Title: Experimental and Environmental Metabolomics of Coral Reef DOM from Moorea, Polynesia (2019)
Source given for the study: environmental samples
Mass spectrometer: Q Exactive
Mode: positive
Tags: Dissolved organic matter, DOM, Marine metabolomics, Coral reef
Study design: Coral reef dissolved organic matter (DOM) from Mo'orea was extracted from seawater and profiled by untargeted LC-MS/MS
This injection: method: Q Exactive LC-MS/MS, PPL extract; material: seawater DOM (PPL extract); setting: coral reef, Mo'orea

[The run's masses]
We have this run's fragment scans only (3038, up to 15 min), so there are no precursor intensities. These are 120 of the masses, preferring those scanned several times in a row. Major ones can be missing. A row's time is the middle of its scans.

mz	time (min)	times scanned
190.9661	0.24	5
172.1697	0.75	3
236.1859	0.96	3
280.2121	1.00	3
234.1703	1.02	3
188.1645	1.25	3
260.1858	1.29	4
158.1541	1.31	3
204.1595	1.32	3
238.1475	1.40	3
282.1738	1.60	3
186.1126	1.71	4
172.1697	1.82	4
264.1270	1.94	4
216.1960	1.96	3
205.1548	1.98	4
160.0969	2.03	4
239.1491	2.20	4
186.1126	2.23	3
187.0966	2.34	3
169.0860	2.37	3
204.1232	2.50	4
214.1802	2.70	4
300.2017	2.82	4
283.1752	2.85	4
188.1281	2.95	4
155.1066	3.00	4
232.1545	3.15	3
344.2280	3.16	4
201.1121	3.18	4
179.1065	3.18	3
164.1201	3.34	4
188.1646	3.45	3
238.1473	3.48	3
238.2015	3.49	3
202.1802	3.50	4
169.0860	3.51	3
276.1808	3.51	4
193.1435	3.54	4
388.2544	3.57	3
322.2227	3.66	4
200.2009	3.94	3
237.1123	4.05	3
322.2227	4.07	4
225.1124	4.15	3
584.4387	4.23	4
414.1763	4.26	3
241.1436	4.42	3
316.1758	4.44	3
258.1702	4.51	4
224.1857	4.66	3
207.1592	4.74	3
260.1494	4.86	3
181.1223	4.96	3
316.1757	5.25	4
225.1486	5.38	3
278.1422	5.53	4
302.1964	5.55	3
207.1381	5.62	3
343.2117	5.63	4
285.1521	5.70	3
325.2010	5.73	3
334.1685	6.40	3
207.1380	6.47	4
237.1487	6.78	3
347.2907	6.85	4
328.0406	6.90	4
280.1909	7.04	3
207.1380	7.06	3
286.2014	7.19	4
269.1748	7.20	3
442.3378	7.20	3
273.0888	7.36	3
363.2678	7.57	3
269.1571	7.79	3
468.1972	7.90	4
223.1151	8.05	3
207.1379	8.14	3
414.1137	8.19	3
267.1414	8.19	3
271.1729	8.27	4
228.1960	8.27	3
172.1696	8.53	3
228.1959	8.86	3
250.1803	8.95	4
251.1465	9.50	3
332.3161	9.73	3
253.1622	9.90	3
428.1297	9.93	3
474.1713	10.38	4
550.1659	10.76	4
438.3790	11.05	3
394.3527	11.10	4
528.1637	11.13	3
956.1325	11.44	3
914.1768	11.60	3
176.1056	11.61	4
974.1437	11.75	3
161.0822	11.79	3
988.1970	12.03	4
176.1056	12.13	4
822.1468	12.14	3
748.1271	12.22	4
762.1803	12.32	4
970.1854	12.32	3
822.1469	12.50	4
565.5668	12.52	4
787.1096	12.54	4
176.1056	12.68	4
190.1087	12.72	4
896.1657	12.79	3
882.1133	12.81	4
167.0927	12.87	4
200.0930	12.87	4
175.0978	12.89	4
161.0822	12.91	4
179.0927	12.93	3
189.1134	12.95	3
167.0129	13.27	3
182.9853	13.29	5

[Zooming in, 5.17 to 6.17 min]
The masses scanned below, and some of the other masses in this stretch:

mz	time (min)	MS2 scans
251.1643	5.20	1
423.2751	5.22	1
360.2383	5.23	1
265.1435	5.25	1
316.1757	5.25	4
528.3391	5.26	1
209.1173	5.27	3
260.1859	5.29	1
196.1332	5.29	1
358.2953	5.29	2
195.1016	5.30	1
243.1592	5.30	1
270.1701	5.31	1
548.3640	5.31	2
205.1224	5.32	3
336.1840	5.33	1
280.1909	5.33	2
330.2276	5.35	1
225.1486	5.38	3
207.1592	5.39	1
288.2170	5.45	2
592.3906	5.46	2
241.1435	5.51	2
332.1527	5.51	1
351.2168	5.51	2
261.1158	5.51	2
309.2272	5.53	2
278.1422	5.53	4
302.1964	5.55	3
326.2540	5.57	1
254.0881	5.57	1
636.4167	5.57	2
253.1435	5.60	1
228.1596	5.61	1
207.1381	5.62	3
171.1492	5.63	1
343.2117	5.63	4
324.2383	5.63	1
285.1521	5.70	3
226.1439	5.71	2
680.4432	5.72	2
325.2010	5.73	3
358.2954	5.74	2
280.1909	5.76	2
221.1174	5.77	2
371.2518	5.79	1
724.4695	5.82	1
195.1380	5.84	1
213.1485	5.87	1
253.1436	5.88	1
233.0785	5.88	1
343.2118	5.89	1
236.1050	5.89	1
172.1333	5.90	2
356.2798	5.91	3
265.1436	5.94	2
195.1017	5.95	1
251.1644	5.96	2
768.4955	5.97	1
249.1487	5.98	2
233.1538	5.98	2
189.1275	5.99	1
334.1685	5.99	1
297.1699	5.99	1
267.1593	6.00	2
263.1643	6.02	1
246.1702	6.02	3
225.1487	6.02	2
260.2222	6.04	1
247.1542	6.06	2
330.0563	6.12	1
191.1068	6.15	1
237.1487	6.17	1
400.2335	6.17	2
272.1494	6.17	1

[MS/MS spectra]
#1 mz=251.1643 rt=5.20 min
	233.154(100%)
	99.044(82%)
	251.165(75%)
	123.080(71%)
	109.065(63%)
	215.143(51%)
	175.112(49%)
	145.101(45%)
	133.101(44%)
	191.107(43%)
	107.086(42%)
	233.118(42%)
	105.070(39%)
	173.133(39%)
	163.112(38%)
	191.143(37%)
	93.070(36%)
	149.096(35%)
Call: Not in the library, but it fragments like 7-methylidene-10-oxo-4-propan-2-ylundec-5-enoic acid (C=C(C=CC(CCC(=O)O)C(C)C)CCC(C)=O) offset by -2.0157 = -H2. So [M+H]+ of C15H22O3. Treat the relationship as a lead only.
Peak formulas, by exact mass:
93.070 C7H9+ (loss of C8H14O3)
99.044 C5H7O2+ (loss of C10H16O)
105.070 C8H9+ (loss of C7H14O3)
107.086 C8H11+ (loss of C7H12O3)
109.065 C7H9O+ (loss of C8H14O2)
145.101 C11H13+ (loss of C4H10O3)
173.133 C13H17+ (loss of C2H6O3)
175.112 C12H15O+ (loss of C3H8O2)
191.143 C13H19O+ (loss of C2H4O2)
215.143 C15H19O+ (loss of 2 H2O)
233.154 C15H21O2+ (loss of H2O)
251.165 C15H23O3+ (precursor)

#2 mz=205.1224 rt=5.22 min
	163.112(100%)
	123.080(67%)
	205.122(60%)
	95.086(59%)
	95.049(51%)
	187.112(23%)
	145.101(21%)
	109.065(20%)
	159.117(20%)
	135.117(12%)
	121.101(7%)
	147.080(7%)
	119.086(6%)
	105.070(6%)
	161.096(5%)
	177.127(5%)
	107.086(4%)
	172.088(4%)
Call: Ion formula C13H17O2+; adduct and structure open. Confidence 1.00.
Peak formulas, by exact mass:
95.049 C6H7O+ (loss of C7H10O)
95.086 C7H11+ (loss of C6H6O2)
105.070 C8H9+ (loss of C5H8O2)
107.086 C8H11+ (loss of C5H6O2)
109.065 C7H9O+ (loss of C6H8O)
119.086 C9H11+ (loss of C4H6O2)
135.117 C10H15+ (loss of C3H2O2)
145.101 C11H13+ (loss of C2H4O2)
147.080 C10H11O+ (loss of C3H6O)
159.117 C12H15+ (loss of CH2O2)
161.096 C11H13O+ (loss of C2H4O)
163.112 C11H15O+ (loss of C2H2O)
177.127 C12H17O+ (loss of CO)
187.112 C13H15O+ (loss of H2O)
205.122 C13H17O2+ (precursor)

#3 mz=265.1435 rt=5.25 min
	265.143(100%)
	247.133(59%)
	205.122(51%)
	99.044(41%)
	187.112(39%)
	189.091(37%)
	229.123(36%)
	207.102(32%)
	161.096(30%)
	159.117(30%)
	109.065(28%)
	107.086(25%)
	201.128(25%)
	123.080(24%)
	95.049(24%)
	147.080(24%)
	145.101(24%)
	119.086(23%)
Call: Ion formula C15H21O4+; adduct and structure open. Confidence 1.00.
Peak formulas, by exact mass:
95.049 C6H7O+ (loss of C9H14O3)
99.044 C5H7O2+ (loss of C10H14O2)
107.086 C8H11+ (loss of C7H10O4)
109.065 C7H9O+ (loss of C8H12O3)
119.086 C9H11+ (loss of C6H10O4)
145.101 C11H13+ (loss of C4H8O4)
147.080 C10H11O+ (loss of C5H10O3)
159.117 C12H15+ (loss of C3H6O4)
161.096 C11H13O+ (loss of C4H8O3)
187.112 C13H15O+ (loss of C2H6O3)
189.091 C12H13O2+ (loss of C3H8O2)
201.128 C14H17O+ (loss of CH2O2 + H2O)
205.122 C13H17O2+ (loss of C2H4O2)
207.102 C12H15O3+ (loss of C3H6O)
229.123 C15H17O2+ (loss of 2 H2O)
247.133 C15H19O3+ (loss of H2O)
265.143 C15H21O4+ (precursor)

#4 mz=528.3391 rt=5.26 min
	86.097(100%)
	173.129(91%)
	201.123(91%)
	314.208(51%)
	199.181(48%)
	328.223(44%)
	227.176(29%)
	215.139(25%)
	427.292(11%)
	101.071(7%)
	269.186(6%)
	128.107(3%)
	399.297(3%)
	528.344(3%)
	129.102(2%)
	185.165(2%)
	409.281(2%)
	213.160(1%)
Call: C25H46N5O7+; most likely C25H45N5O7 as [M+H]+. No structure assigned. Confidence 0.97.
Peak formulas, by exact mass:
86.097 C5H12N+
101.071 C4H9N2O+
173.129 C8H17N2O2+
199.181 C11H23N2O+
201.123 C9H17N2O3+
215.139 C10H19N2O3+
227.176 C12H23N2O2+
269.186 C14H25N2O3+
314.208 C15H28N3O4+
328.223 C16H30N3O4+
427.292 C21H39N4O5+ (loss of C4H7NO2)
528.344 C25H46N5O7+ (precursor)

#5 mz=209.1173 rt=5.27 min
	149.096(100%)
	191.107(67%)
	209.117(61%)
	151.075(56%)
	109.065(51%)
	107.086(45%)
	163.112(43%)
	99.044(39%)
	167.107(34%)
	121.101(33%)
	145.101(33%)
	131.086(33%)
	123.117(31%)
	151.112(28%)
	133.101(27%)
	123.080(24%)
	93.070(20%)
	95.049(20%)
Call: Ion formula C12H17O3+; adduct and structure open. Confidence 1.00.
Peak formulas, by exact mass:
93.070 C7H9+ (loss of C5H8O3)
95.049 C6H7O+ (loss of C6H10O2)
99.044 C5H7O2+ (loss of C7H10O)
107.086 C8H11+ (loss of C4H6O3)
109.065 C7H9O+ (loss of C5H8O2)
123.117 C9H15+ (loss of C3H2O3)
131.086 C10H11+ (loss of C2H6O3)
145.101 C11H13+ (loss of CH2O2 + H2O)
149.096 C10H13O+ (loss of C2H4O2)
151.075 C9H11O2+ (loss of C3H6O)
151.112 C10H15O+ (loss of C2H2O2)
163.112 C11H15O+ (loss of CH2O2)
167.107 C10H15O2+ (loss of C2H2O)
191.107 C12H15O2+ (loss of H2O)
209.117 C12H17O3+ (precursor)

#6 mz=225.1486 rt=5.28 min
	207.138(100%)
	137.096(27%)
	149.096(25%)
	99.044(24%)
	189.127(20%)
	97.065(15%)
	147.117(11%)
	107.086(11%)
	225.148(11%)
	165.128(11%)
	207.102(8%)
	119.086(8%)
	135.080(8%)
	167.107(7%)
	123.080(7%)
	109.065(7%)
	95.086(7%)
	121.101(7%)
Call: Ion formula C13H21O3+; adduct and structure open. Confidence 1.00.
Peak formulas, by exact mass:
95.086 C7H11+ (loss of C6H10O3)
97.065 C6H9O+ (loss of C7H12O2)
99.044 C5H7O2+ (loss of C8H14O)
107.086 C8H11+ (loss of C5H10O3)
109.065 C7H9O+ (loss of C6H12O2)
119.086 C9H11+ (loss of C4H10O3)
135.080 C9H11O+ (loss of C4H10O2)
137.096 C9H13O+ (loss of C4H8O2)
147.117 C11H15+ (loss of C2H6O3)
149.096 C10H13O+ (loss of C3H8O2)
165.128 C11H17O+ (loss of C2H4O2)
167.107 C10H15O2+ (loss of C3H6O)
189.127 C13H17O+ (loss of 2 H2O)
207.138 C13H19O2+ (loss of H2O)
225.148 C13H21O3+ (precursor)

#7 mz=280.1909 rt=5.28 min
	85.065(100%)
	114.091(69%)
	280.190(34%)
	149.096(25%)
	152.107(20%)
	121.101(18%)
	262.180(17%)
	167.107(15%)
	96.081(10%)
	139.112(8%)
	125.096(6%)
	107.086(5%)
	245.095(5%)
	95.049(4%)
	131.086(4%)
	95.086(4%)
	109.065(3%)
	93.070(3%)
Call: Ion formula C16H26NO3+; adduct and structure open. Confidence 0.99.
Peak formulas, by exact mass:
85.065 C5H9O+ (loss of C11H17NO2)
96.081 C6H10N+ (loss of C10H16O3)
107.086 C8H11+ (loss of C8H15NO3)
114.091 C6H12NO+ (loss of C10H14O2)
125.096 C8H13O+ (loss of C8H13NO2)
139.112 C9H15O+ (loss of C7H11NO2)
149.096 C10H13O+ (loss of C6H13NO2)
152.107 C9H14NO+ (loss of C7H12O2)
167.107 C10H15O2+ (loss of C6H11NO)
262.180 C16H24NO2+ (loss of H2O)
280.190 C16H26NO3+ (precursor)

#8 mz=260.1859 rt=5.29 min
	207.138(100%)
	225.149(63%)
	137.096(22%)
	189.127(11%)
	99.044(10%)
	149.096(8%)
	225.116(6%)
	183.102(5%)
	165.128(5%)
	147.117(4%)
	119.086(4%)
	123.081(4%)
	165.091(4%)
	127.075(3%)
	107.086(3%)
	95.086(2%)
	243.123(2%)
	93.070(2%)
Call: Level 3: related to the [M+NH4]+ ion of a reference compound, CC(C)(O)C1CC=C(CCO)C(O)C1, with +C2H2O (+42.0106 Da). That gives C13H22O4 ([M+NH4]+). The link is tentative.
Peak formulas, by exact mass:
93.070 C7H9+
95.086 C7H11+ (loss of C6H15NO4)
107.086 C8H11+
119.086 C9H11+
137.096 C9H13O+
147.117 C11H15+
149.096 C10H13O+
165.091 C10H13O2+
165.128 C11H17O+
189.127 C13H17O+
207.138 C13H19O2+ (loss of 2 H2O + NH3)
225.149 C13H21O3+ (loss of H2O + NH3)

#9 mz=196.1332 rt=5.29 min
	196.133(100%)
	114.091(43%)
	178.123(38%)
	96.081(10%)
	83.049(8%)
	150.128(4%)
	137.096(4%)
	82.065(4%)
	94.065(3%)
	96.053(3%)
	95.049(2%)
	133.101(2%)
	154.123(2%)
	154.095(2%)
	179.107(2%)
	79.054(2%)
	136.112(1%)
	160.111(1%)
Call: Ion formula C11H18NO2+; adduct and structure open. Confidence 1.00.
Peak formulas, by exact mass:
82.065 C5H8N+ (loss of C6H10O2)
83.049 C5H7O+ (loss of C6H11NO)
94.065 C6H8N+ (loss of C5H10O2)
95.049 C6H7O+ (loss of C5H11NO)
96.081 C6H10N+ (loss of C5H8O2)
114.091 C6H12NO+ (loss of C5H6O)
137.096 C9H13O+ (loss of C2H5NO)
150.128 C10H16N+ (loss of CH2O2)
154.123 C9H16NO+ (loss of C2H2O)
178.123 C11H16NO+ (loss of H2O)
196.133 C11H18NO2+ (precursor)

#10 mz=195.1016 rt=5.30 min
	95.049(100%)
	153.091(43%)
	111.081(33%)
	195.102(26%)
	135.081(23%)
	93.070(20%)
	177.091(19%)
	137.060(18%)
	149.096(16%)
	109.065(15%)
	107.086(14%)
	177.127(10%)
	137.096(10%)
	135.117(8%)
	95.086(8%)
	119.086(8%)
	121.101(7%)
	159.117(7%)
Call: Ion formula C11H15O3+; adduct and structure open. Confidence 1.00.
Peak formulas, by exact mass:
93.070 C7H9+ (loss of C4H6O3)
95.049 C6H7O+ (loss of C5H8O2)
95.086 C7H11+ (loss of C4H4O3)
107.086 C8H11+ (loss of C3H4O3)
109.065 C7H9O+ (loss of C4H6O2)
111.081 C7H11O+ (loss of C4H4O2)
119.086 C9H11+ (loss of C2H4O3)
135.081 C9H11O+ (loss of C2H4O2)
137.060 C8H9O2+ (loss of C3H6O)
137.096 C9H13O+ (loss of C2H2O2)
149.096 C10H13O+ (loss of CH2O2)
153.091 C9H13O2+ (loss of C2H2O)
177.091 C11H13O2+ (loss of H2O)
195.102 C11H15O3+ (precursor)

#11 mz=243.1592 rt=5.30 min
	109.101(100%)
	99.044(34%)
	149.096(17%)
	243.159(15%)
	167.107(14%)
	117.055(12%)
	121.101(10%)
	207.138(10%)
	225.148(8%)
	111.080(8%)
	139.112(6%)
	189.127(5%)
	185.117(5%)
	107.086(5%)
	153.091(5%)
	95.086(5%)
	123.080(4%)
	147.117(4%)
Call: Appears at about the same time as scan 8, and the two masses fit one molecule, C13H22O4, as [M+NH4]+ there and [M+H]+ here. So this ion is probably C13H23O4+.
Peak formulas, by exact mass:
95.086 C7H11+ (loss of C6H12O4)
99.044 C5H7O2+ (loss of C8H16O2)
107.086 C8H11+ (loss of C5H12O4)
109.101 C8H13+ (loss of C5H10O4)
111.080 C7H11O+ (loss of C6H12O3)
117.055 C5H9O3+ (loss of C8H14O)
139.112 C9H15O+ (loss of C4H8O3)
147.117 C11H15+
149.096 C10H13O+
153.091 C9H13O2+ (loss of C4H10O2)
167.107 C10H15O2+ (loss of C3H8O2)
185.117 C10H17O3+ (loss of C3H6O)
189.127 C13H17O+ (loss of 3 H2O)
207.138 C13H19O2+ (loss of 2 H2O)
225.148 C13H21O3+ (loss of H2O)
243.159 C13H23O4+ (precursor)

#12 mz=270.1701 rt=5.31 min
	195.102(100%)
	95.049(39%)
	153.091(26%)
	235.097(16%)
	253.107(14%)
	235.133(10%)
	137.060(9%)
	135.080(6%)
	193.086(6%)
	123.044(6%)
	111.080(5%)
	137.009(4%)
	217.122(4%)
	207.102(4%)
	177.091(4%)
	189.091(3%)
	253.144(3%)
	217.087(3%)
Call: C14H24NO4+; most likely C14H20O4 as [M+NH4]+. No structure assigned. Confidence 0.98.
Peak formulas, by exact mass:
95.049 C6H7O+ (loss of C8H17NO3)
111.080 C7H11O+ (loss of C7H13NO3)
123.044 C7H7O2+ (loss of C7H17NO2)
135.080 C9H11O+ (loss of C5H13NO3)
137.060 C8H9O2+ (loss of C6H15NO2)
153.091 C9H13O2+ (loss of C5H11NO2)
193.086 C11H13O3+
195.102 C11H15O3+ (loss of C3H9NO)
217.122 C14H17O2+ (loss of 2 H2O + NH3)
235.133 C14H19O3+ (loss of H2O + NH3)

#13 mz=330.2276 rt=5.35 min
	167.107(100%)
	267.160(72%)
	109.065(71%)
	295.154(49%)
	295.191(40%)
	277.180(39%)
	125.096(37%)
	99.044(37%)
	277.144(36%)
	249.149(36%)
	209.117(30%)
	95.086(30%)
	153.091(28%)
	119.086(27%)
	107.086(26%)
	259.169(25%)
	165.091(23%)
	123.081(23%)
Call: C17H32NO5+; most likely C17H28O5 as [M+NH4]+. No structure assigned. Confidence 0.98.
Peak formulas, by exact mass:
95.086 C7H11+
99.044 C5H7O2+
107.086 C8H11+
109.065 C7H9O+
119.086 C9H11+
125.096 C8H13O+
153.091 C9H13O2+ (loss of C8H19NO3)
165.091 C10H13O2+
167.107 C10H15O2+ (loss of C7H17NO3)
249.149 C15H21O3+
259.169 C17H23O2+
267.160 C15H23O4+
277.180 C17H25O3+ (loss of 2 H2O + NH3)
295.191 C17H27O4+ (loss of H2O + NH3)

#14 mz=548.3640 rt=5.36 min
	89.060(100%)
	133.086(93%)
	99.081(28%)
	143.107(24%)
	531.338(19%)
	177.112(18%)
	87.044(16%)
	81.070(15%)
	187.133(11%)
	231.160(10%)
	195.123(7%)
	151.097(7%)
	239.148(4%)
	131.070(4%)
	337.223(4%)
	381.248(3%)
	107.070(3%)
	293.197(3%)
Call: C24H54NO12+; most likely C24H50O12 as [M+NH4]+. No structure assigned. Confidence 0.99. Likely class: Organooxygen compounds.
Peak formulas, by exact mass:
81.070 C6H9+
87.044 C4H7O2+
89.060 C4H9O2+
99.081 C6H11O+
143.107 C8H15O2+
151.097 C6H15O4+
177.112 C8H17O4+
187.133 C10H19O3+
195.123 C8H19O5+
231.160 C12H23O4+
239.148 C10H23O6+
531.338 C24H51O12+ (loss of NH3)

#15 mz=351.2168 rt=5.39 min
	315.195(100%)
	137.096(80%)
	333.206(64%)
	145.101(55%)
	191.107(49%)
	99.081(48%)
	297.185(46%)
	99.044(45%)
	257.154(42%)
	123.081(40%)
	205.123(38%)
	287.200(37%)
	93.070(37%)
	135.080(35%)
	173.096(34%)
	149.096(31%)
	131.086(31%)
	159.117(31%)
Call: Ion formula C20H31O5+; adduct and structure open. Confidence 1.00.
Peak formulas, by exact mass:
93.070 C7H9+
99.044 C5H7O2+
99.081 C6H11O+
131.086 C10H11+
135.080 C9H11O+
137.096 C9H13O+
145.101 C11H13+
149.096 C10H13O+
159.117 C12H15+ (loss of C8H16O5)
173.096 C12H13O+ (loss of C8H18O4)
191.107 C12H15O2+ (loss of C8H16O3)
205.123 C13H17O2+ (loss of C7H14O3)
257.154 C17H21O2+
287.200 C19H27O2+ (loss of CH2O2 + H2O)
297.185 C20H25O2+ (loss of 3 H2O)
315.195 C20H27O3+ (loss of 2 H2O)
333.206 C20H29O4+ (loss of H2O)

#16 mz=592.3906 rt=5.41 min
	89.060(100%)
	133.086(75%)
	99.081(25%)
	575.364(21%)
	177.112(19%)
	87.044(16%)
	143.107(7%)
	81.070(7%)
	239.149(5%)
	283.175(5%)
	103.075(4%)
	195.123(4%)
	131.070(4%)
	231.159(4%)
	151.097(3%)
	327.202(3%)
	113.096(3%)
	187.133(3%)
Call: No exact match. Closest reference: dodecaethylene glycol, OCCOCCOCCOCCOCCOCCOCCOCCOCCOCCOCCOCCO ([M+NH4]+ 564.3590), shifted by +28.0313 (+C2H4). Formula C26H54O13, [M+NH4]+. The formula is firmer than the structure.
Peak formulas, by exact mass:
87.044 C4H7O2+
89.060 C4H9O2+
131.070 C6H11O3+
177.112 C8H17O4+
575.364 C26H55O13+ (loss of NH3)

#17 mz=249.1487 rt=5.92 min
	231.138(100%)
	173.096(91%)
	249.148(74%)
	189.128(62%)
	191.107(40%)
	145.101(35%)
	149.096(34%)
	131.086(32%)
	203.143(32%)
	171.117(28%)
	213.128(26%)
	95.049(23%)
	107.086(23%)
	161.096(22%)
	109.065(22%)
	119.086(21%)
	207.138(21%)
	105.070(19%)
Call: Ion formula C15H21O3+; adduct and structure open. Confidence 1.00.
Peak formulas, by exact mass:
95.049 C6H7O+ (loss of C9H14O2)
105.070 C8H9+ (loss of C7H12O3)
107.086 C8H11+ (loss of C7H10O3)
109.065 C7H9O+ (loss of C8H12O2)
119.086 C9H11+ (loss of C6H10O3)
131.086 C10H11+ (loss of C5H10O3)
145.101 C11H13+ (loss of C4H8O3)
149.096 C10H13O+ (loss of C5H8O2)
161.096 C11H13O+ (loss of C4H8O2)
171.117 C13H15+ (loss of C2H6O3)
173.096 C12H13O+ (loss of C3H8O2)
189.128 C13H17O+ (loss of C2H4O2)
191.107 C12H15O2+ (loss of C3H6O)
203.143 C14H19O+ (loss of CH2O2)
207.138 C13H19O2+ (loss of C2H2O)
213.128 C15H17O+ (loss of 2 H2O)
231.138 C15H19O2+ (loss of H2O)
249.148 C15H21O3+ (precursor)

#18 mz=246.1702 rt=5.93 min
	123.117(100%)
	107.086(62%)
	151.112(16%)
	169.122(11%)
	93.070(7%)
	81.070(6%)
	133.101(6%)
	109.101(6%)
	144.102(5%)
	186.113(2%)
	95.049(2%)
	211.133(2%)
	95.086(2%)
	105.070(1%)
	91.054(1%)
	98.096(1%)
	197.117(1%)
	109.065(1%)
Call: Ion formula C12H24NO4+; adduct and structure open. Confidence 1.00. Likely class: Prenol lipids.
Peak formulas, by exact mass:
81.070 C6H9+ (loss of C6H15NO4)
93.070 C7H9+
107.086 C8H11+
109.101 C8H13+ (loss of C4H11NO4)
123.117 C9H15+ (loss of C3H9NO4)
151.112 C10H15O+
169.122 C10H17O2+ (loss of C2H7NO2)

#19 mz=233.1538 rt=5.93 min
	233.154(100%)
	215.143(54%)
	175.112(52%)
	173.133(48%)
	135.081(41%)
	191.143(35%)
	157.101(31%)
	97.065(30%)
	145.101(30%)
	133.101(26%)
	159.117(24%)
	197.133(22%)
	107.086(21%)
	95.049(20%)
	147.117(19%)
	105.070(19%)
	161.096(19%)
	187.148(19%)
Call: Ion formula C15H21O2+; adduct and structure open. Confidence 1.00.
Peak formulas, by exact mass:
95.049 C6H7O+ (loss of C9H14O)
97.065 C6H9O+ (loss of C9H12O)
105.070 C8H9+ (loss of C7H12O2)
107.086 C8H11+ (loss of C7H10O2)
135.081 C9H11O+ (loss of C6H10O)
145.101 C11H13+ (loss of C4H8O2)
147.117 C11H15+ (loss of C4H6O2)
157.101 C12H13+ (loss of C3H8O2)
159.117 C12H15+ (loss of C3H6O2)
161.096 C11H13O+ (loss of C4H8O)
173.133 C13H17+ (loss of C2H4O2)
175.112 C12H15O+ (loss of C3H6O)
187.148 C14H19+ (loss of CH2O2)
191.143 C13H19O+ (loss of C2H2O)
197.133 C15H17+ (loss of 2 H2O)
215.143 C15H19O+ (loss of H2O)
233.154 C15H21O2+ (precursor)

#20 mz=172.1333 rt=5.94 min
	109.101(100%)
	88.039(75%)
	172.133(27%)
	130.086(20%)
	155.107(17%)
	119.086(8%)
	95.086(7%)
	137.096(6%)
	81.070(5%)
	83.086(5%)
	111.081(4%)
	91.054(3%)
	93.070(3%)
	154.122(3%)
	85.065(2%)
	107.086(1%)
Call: Ion formula C9H18NO2+; adduct and structure open. Confidence 0.99.
Peak formulas, by exact mass:
81.070 C6H9+ (loss of C3H9NO2)
83.086 C6H11+ (loss of C3H7NO2)
88.039 C3H6NO2+ (loss of C6H12)
95.086 C7H11+ (loss of C2H7NO2)
109.101 C8H13+ (loss of CH5NO2)
119.086 C9H11+ (loss of 2 H2O + NH3)
130.086 C6H12NO2+ (loss of C3H6)
137.096 C9H13O+ (loss of H2O + NH3)
155.107 C9H15O2+ (loss of NH3)
172.133 C9H18NO2+ (precursor)

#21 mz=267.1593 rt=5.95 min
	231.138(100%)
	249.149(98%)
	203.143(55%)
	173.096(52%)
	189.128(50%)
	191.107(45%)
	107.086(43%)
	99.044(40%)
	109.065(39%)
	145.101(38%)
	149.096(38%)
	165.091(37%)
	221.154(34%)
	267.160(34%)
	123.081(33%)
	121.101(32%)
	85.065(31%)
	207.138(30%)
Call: Ion formula C15H23O4+; adduct and structure open. Confidence 1.00.
Peak formulas, by exact mass:
85.065 C5H9O+ (loss of C10H14O3)
99.044 C5H7O2+ (loss of C10H16O2)
107.086 C8H11+ (loss of C7H12O4)
109.065 C7H9O+ (loss of C8H14O3)
145.101 C11H13+ (loss of C4H10O4)
149.096 C10H13O+ (loss of C5H10O3)
165.091 C10H13O2+ (loss of C5H10O2)
173.096 C12H13O+
189.128 C13H17O+ (loss of C2H6O3)
191.107 C12H15O2+ (loss of C3H8O2)
203.143 C14H19O+ (loss of CH2O2 + H2O)
207.138 C13H19O2+ (loss of C2H4O2)
221.154 C14H21O2+ (loss of CH2O2)
231.138 C15H19O2+ (loss of 2 H2O)
249.149 C15H21O3+ (loss of H2O)
267.160 C15H23O4+ (precursor)

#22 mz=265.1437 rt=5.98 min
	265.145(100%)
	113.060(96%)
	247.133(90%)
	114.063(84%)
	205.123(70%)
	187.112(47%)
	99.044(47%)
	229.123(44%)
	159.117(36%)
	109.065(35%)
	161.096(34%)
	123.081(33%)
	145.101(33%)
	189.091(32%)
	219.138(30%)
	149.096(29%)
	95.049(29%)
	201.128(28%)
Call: Ion formula C15H21O4+; adduct and structure open. Confidence 1.00.
Peak formulas, by exact mass:
95.049 C6H7O+ (loss of C9H14O3)
99.044 C5H7O2+ (loss of C10H14O2)
109.065 C7H9O+ (loss of C8H12O3)
113.060 C6H9O2+ (loss of C9H12O2)
145.101 C11H13+ (loss of C4H8O4)
149.096 C10H13O+ (loss of C5H8O3)
159.117 C12H15+ (loss of C3H6O4)
161.096 C11H13O+ (loss of C4H8O3)
187.112 C13H15O+ (loss of C2H6O3)
189.091 C12H13O2+ (loss of C3H8O2)
201.128 C14H17O+ (loss of CH2O2 + H2O)
205.123 C13H17O2+ (loss of C2H4O2)
219.138 C14H19O2+ (loss of CH2O2)
229.123 C15H17O2+ (loss of 2 H2O)
247.133 C15H19O3+ (loss of H2O)
265.145 C15H21O4+ (precursor)

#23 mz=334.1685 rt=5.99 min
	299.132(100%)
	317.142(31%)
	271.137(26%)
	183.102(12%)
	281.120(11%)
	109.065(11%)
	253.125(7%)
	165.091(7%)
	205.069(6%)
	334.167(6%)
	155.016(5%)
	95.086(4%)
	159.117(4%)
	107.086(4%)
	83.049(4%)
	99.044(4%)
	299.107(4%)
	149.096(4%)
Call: C15H28NO5S+; most likely C15H24O5S as [M+NH4]+. No structure assigned. Confidence 0.97.
Peak formulas, by exact mass:
83.049 C5H7O+
95.086 C7H11+
99.044 C5H7O2+
107.086 C8H11+
109.065 C7H9O+
155.016 C7H7O2S+
159.117 C12H15+
165.091 C10H13O2+
183.102 C10H15O3+ (loss of C5H13NO2S)
205.069 C12H13OS+
253.125 C14H21O2S+
271.137 C14H23O3S+ (loss of CH5NO2)
281.120 C15H21O3S+ (loss of 2 H2O + NH3)
299.132 C15H23O4S+ (loss of H2O + NH3)
317.142 C15H25O5S+ (loss of NH3)
334.167 C15H28NO5S+ (precursor)

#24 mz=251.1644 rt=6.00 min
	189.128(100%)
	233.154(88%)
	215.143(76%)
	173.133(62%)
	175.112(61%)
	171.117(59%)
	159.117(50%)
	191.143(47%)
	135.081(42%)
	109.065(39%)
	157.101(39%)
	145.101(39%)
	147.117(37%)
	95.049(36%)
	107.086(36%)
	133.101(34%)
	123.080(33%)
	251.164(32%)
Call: C15H23O3+; most likely C15H22O3 as [M+H]+. No structure assigned. Confidence 0.93.
Peak formulas, by exact mass:
95.049 C6H7O+ (loss of C9H16O2)
107.086 C8H11+ (loss of C7H12O3)
109.065 C7H9O+ (loss of C8H14O2)
135.081 C9H11O+ (loss of C6H12O2)
145.101 C11H13+ (loss of C4H10O3)
147.117 C11H15+ (loss of C4H8O3)
157.101 C12H13+
159.117 C12H15+ (loss of C3H8O3)
171.117 C13H15+
173.133 C13H17+ (loss of C2H6O3)
175.112 C12H15O+ (loss of C3H8O2)
189.128 C13H17O+ (loss of C2H6O2)
191.143 C13H19O+ (loss of C2H4O2)
215.143 C15H19O+ (loss of 2 H2O)
233.154 C15H21O2+ (loss of H2O)
251.164 C15H23O3+ (precursor)

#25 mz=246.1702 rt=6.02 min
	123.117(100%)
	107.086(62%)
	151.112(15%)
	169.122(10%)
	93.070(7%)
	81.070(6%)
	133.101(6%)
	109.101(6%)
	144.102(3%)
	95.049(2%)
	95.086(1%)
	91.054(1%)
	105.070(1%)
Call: Ion formula C12H24NO4+; adduct and structure open. Confidence 1.00.
Peak formulas, by exact mass:
81.070 C6H9+ (loss of C6H15NO4)
93.070 C7H9+
107.086 C8H11+
109.101 C8H13+ (loss of C4H11NO4)
123.117 C9H15+ (loss of C3H9NO4)
151.112 C10H15O+
169.122 C10H17O2+ (loss of C2H7NO2)

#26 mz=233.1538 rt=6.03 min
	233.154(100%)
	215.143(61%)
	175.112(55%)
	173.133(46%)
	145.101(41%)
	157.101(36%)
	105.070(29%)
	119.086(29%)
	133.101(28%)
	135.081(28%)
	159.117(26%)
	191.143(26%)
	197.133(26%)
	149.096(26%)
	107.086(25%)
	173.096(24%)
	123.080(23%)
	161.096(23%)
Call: Ion formula C15H21O2+; adduct and structure open. Confidence 1.00.
Peak formulas, by exact mass:
105.070 C8H9+ (loss of C7H12O2)
107.086 C8H11+ (loss of C7H10O2)
119.086 C9H11+ (loss of C6H10O2)
135.081 C9H11O+ (loss of C6H10O)
145.101 C11H13+ (loss of C4H8O2)
149.096 C10H13O+ (loss of C5H8O)
157.101 C12H13+ (loss of C3H8O2)
159.117 C12H15+ (loss of C3H6O2)
161.096 C11H13O+ (loss of C4H8O)
173.096 C12H13O+ (loss of C3H8O)
173.133 C13H17+ (loss of C2H4O2)
175.112 C12H15O+ (loss of C3H6O)
191.143 C13H19O+ (loss of C2H2O)
197.133 C15H17+ (loss of 2 H2O)
215.143 C15H19O+ (loss of H2O)
233.154 C15H21O2+ (precursor)

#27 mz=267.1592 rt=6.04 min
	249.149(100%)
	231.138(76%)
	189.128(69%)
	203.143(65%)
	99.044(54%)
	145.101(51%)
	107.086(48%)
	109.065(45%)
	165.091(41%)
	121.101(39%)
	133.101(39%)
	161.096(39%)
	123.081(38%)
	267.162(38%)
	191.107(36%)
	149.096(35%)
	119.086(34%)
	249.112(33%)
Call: Ion formula C15H23O4+; adduct and structure open. Confidence 1.00.
Peak formulas, by exact mass:
99.044 C5H7O2+ (loss of C10H16O2)
107.086 C8H11+ (loss of C7H12O4)
109.065 C7H9O+ (loss of C8H14O3)
119.086 C9H11+ (loss of C6H12O4)
145.101 C11H13+ (loss of C4H10O4)
149.096 C10H13O+ (loss of C5H10O3)
161.096 C11H13O+ (loss of C4H10O3)
165.091 C10H13O2+ (loss of C5H10O2)
189.128 C13H17O+ (loss of C2H6O3)
191.107 C12H15O2+ (loss of C3H8O2)
203.143 C14H19O+ (loss of CH2O2 + H2O)
231.138 C15H19O2+ (loss of 2 H2O)
249.149 C15H21O3+ (loss of H2O)
267.162 C15H23O4+ (precursor)

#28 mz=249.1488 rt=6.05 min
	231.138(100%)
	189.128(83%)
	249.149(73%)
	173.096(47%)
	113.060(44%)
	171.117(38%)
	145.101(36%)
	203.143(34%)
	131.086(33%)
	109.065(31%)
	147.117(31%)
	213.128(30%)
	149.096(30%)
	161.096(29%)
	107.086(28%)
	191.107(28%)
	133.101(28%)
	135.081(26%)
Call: Ion formula C15H21O3+; adduct and structure open. Confidence 1.00. Likely class: Prenol lipids.
Peak formulas, by exact mass:
107.086 C8H11+ (loss of C7H10O3)
109.065 C7H9O+ (loss of C8H12O2)
113.060 C6H9O2+ (loss of C9H12O)
131.086 C10H11+ (loss of C5H10O3)
135.081 C9H11O+ (loss of C6H10O2)
145.101 C11H13+ (loss of C4H8O3)
147.117 C11H15+ (loss of C4H6O3)
149.096 C10H13O+ (loss of C5H8O2)
161.096 C11H13O+ (loss of C4H8O2)
171.117 C13H15+ (loss of C2H6O3)
173.096 C12H13O+ (loss of C3H8O2)
189.128 C13H17O+ (loss of C2H4O2)
191.107 C12H15O2+ (loss of C3H6O)
203.143 C14H19O+ (loss of CH2O2)
213.128 C15H17O+ (loss of 2 H2O)
231.138 C15H19O2+ (loss of H2O)
249.149 C15H21O3+ (precursor)

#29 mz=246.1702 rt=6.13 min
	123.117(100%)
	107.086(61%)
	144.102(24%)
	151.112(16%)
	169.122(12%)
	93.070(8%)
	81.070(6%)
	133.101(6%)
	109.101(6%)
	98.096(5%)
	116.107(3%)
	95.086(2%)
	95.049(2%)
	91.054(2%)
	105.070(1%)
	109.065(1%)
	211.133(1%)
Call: Ion formula C12H24NO4+; adduct and structure open. Confidence 1.00.
Peak formulas, by exact mass:
81.070 C6H9+ (loss of C6H15NO4)
93.070 C7H9+
107.086 C8H11+
109.101 C8H13+ (loss of C4H11NO4)
123.117 C9H15+ (loss of C3H9NO4)
151.112 C10H15O+
169.122 C10H17O2+ (loss of C2H7NO2)

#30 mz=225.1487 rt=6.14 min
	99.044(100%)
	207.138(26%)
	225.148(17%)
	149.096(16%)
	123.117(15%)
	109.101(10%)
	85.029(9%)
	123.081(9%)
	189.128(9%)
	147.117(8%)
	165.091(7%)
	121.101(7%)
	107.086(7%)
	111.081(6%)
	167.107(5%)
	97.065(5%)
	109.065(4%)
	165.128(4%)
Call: C13H21O3+; most likely C13H20O3 as [M+H]+. No structure assigned. Confidence 0.90.
Peak formulas, by exact mass:
85.029 C4H5O2+ (loss of C9H16O)
97.065 C6H9O+ (loss of C7H12O2)
99.044 C5H7O2+ (loss of C8H14O)
107.086 C8H11+ (loss of C5H10O3)
109.065 C7H9O+ (loss of C6H12O2)
109.101 C8H13+ (loss of C5H8O3)
111.081 C7H11O+ (loss of C6H10O2)
123.117 C9H15+ (loss of C4H6O3)
147.117 C11H15+ (loss of C2H6O3)
149.096 C10H13O+ (loss of C3H8O2)
165.091 C10H13O2+ (loss of C3H8O)
165.128 C11H17O+ (loss of C2H4O2)
167.107 C10H15O2+ (loss of C3H6O)
189.128 C13H17O+ (loss of 2 H2O)
207.138 C13H19O2+ (loss of H2O)
225.148 C13H21O3+ (precursor)

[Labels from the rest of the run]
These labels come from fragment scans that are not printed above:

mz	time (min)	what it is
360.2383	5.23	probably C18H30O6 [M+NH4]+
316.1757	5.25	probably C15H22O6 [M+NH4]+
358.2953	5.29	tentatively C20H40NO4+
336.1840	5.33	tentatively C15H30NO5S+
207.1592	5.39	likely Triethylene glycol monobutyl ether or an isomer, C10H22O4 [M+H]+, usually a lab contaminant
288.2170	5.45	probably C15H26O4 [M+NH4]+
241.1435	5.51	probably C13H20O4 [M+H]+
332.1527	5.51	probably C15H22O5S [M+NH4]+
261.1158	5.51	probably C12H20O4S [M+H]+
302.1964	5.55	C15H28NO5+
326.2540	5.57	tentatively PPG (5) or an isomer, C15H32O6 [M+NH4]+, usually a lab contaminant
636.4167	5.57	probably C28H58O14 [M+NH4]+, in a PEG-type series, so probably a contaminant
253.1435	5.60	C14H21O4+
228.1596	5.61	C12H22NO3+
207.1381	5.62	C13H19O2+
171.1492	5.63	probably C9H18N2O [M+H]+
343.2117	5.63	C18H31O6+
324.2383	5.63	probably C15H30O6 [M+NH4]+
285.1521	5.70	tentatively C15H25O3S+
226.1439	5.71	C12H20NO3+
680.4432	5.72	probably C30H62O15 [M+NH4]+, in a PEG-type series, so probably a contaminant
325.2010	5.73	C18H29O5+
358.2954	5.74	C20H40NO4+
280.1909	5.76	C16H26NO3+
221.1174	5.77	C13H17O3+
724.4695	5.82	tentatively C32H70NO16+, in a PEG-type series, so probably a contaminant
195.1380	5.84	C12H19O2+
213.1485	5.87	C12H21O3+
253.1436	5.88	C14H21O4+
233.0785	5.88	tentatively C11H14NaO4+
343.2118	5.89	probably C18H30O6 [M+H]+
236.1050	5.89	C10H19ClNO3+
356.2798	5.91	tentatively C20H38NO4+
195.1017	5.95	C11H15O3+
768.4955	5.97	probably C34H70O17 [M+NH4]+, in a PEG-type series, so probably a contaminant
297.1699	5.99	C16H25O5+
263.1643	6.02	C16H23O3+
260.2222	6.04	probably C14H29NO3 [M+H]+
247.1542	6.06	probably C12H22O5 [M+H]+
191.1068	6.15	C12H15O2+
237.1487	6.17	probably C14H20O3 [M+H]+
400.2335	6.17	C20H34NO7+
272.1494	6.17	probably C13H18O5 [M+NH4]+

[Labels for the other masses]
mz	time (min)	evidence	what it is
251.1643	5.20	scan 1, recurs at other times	probably C15H22O3 [M+H]+ (perhaps background, or a peak's tail)
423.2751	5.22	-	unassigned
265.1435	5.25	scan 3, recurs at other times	C15H21O4+ (perhaps background, or a peak's tail)
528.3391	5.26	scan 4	probably C25H45N5O7 [M+H]+
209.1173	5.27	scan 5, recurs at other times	C12H17O3+ (perhaps background, or a peak's tail)
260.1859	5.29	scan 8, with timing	probably [M+NH4]+ of the molecule that gives 243.1592 (C13H22O4)
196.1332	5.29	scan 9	C11H18NO2+
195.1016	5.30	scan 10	C11H15O3+
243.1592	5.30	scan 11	probably C13H22O4 [M+H]+
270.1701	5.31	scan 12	probably C14H20O4 [M+NH4]+
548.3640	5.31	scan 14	probably C24H50O12 [M+NH4]+, in a PEG-type series, so probably a contaminant
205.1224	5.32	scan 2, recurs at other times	C13H17O2+ (perhaps background, or a peak's tail)
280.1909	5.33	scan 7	C16H26NO3+
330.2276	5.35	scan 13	probably C17H28O5 [M+NH4]+
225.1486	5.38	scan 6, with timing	probably [M+H-H2O]+ of the molecule that gives 243.1592 (C13H22O4)
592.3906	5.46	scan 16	probably C26H54O13 [M+NH4]+, in a PEG-type series, so probably a contaminant
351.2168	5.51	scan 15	C20H31O5+
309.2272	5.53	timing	probably [M+H]+ of the molecule that gives 326.2540 (tentatively PPG (5) or an isomer), usually a lab contaminant
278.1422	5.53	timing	probably [M+NH4]+ of the molecule that gives 261.1158 (C12H20O4S)
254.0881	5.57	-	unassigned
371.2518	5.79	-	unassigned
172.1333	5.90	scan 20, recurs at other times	C9H18NO2+ (perhaps background, or a peak's tail)
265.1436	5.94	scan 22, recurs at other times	C15H21O4+ (perhaps background, or a peak's tail)
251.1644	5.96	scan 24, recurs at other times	probably C15H22O3 [M+H]+ (perhaps background, or a peak's tail)
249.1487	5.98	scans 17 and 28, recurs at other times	C15H21O3+ (perhaps background, or a peak's tail)
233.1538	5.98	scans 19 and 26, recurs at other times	C15H21O2+ (perhaps background, or a peak's tail)
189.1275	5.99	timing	probably [M+H-2H2O]+ of the molecule that gives 225.1487 (C13H20O3)
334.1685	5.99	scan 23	probably C15H24O5S [M+NH4]+
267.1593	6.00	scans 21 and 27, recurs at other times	C15H23O4+ (perhaps background, or a peak's tail)
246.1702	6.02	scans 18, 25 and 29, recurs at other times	C12H24NO4+ (perhaps background, or a peak's tail)
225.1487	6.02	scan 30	probably C13H20O3 [M+H]+
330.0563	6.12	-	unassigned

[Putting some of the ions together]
- At 5.30 min, 3 masses probably come from one molecule, C13H22O4: 243.1592 [M+H]+, 260.1859 [M+NH4]+ and 225.1486 [M+H-H2O]+.
- At 5.51 min, 2 masses probably come from one molecule, C12H20O4S: 261.1158 [M+H]+ and 278.1422 [M+NH4]+.
- At 5.57 min, 2 masses probably come from one molecule, tentatively PPG (5) or an isomer (C15H32O6), usually a lab contaminant: 326.2540 [M+NH4]+ and 309.2272 [M+H]+.
- At 6.02 min, 2 masses probably come from one molecule, C13H20O3: 225.1487 [M+H]+ and 189.1275 [M+H-2H2O]+.